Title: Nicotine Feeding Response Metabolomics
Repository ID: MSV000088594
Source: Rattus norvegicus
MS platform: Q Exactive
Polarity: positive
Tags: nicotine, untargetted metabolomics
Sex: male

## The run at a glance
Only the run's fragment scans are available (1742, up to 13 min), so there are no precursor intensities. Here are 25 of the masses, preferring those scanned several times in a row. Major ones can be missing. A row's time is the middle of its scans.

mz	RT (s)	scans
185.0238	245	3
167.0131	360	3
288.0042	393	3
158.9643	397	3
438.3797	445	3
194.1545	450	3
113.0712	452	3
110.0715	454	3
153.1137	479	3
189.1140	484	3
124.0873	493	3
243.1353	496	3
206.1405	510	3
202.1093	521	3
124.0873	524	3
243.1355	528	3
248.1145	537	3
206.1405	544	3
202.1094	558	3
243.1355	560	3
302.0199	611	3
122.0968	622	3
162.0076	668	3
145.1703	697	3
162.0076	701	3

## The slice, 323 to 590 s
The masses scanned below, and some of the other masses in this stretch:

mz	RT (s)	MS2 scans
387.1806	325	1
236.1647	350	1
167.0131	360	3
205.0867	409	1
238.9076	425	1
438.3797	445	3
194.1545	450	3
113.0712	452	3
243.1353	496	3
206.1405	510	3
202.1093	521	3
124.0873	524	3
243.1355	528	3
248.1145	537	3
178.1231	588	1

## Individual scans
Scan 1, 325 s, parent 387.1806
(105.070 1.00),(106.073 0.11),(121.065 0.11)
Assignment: [M+H]+ of C22H26O6; best candidate, uncertain: Cc1ccc(C2OC3COC(c4ccc(C)cc4)OC3C(C(O)CO)O2)cc1.
Chance of each structure for C22H26O6 [M+H]+: Cc1ccc(C2OC3COC(c4ccc(C)cc4)OC3C(C(O)CO)O2)cc1 51% | Cc1ccc(C2OCC(C3OC(c4ccc(C)cc4)OC3C(O)CO)O2)cc1 5% | Cc1ccc(C2OCC(C(O)C(O)C3COC(c4ccc(C)cc4)O3)O2)cc1 4% | something else 40%
Assigned peaks: 105.070 C8H9+ | 121.065 C8H9O+

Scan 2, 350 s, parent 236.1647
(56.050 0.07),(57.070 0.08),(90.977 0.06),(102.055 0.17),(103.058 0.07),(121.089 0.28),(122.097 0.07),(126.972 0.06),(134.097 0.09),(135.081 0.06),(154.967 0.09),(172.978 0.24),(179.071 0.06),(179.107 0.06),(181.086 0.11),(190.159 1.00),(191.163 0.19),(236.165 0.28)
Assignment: Likely formula C14H21NO2 ([M+H]+, ion C14H22NO2+). Likely class: Carboxylic acids and derivatives.
Assigned peaks: 56.050 C3H6N+ | 57.070 C4H9+ | 102.055 C4H8NO2+ | 121.089 C8H11N+• | 122.097 C8H12N+ | 134.097 C9H12N+ | 135.081 C9H11O+ | 179.107 C11H15O2+ | 190.159 C13H20N+ | 236.165 precursor

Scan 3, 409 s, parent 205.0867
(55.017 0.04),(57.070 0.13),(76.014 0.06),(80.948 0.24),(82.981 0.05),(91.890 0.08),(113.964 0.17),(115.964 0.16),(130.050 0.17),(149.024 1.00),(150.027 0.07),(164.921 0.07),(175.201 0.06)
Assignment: Best ion formula, uncertain: C12H13O3+.
Chance of each structure for C12H14O4 [M+H-H2O]+: Diethyl phthalate, CCOC(=O)c1ccccc1C(=O)OCC 22% | Monobutyl phthalate, CCCCOC(=O)c1ccccc1C(=O)O 4% | something else 74%
Assigned peaks: 55.017 C3H3O+ | 57.070 C4H9+ | 149.024 C8H5O3+

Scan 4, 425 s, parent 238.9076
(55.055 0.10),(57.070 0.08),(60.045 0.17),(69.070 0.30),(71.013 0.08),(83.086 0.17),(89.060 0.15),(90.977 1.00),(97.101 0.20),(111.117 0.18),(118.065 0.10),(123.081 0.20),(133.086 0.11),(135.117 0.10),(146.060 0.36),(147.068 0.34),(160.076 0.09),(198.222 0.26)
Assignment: Unknown.

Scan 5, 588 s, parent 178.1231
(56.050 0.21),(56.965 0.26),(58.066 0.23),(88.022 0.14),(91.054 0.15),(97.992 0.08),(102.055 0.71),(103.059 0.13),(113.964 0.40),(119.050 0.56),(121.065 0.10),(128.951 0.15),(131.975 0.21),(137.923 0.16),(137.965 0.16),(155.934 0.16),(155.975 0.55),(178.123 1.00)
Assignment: Ion formula C11H16NO+; adduct and structure open. This scan alone may not settle the call. Much of the strong signal is not assigned to this ion.

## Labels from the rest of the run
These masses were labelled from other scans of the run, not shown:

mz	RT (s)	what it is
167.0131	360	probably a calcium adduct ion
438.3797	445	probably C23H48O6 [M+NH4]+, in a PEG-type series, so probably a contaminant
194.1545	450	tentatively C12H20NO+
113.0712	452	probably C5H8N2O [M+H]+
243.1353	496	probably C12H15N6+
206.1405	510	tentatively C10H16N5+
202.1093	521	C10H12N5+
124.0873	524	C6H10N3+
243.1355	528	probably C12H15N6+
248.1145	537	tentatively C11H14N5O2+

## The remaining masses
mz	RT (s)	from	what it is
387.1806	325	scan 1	tentatively Cc1ccc(C2OC3COC(c4ccc(C)cc4)OC3C(C(O)CO)O2)cc1, C22H26O6 [M+H]+
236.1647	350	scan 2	probably C14H21NO2 [M+H]+
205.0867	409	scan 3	tentatively C12H13O3+
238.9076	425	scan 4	unknown
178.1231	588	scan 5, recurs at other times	probably C11H16NO+ (the spectrum may be mixed) (perhaps background, or a peak's tail)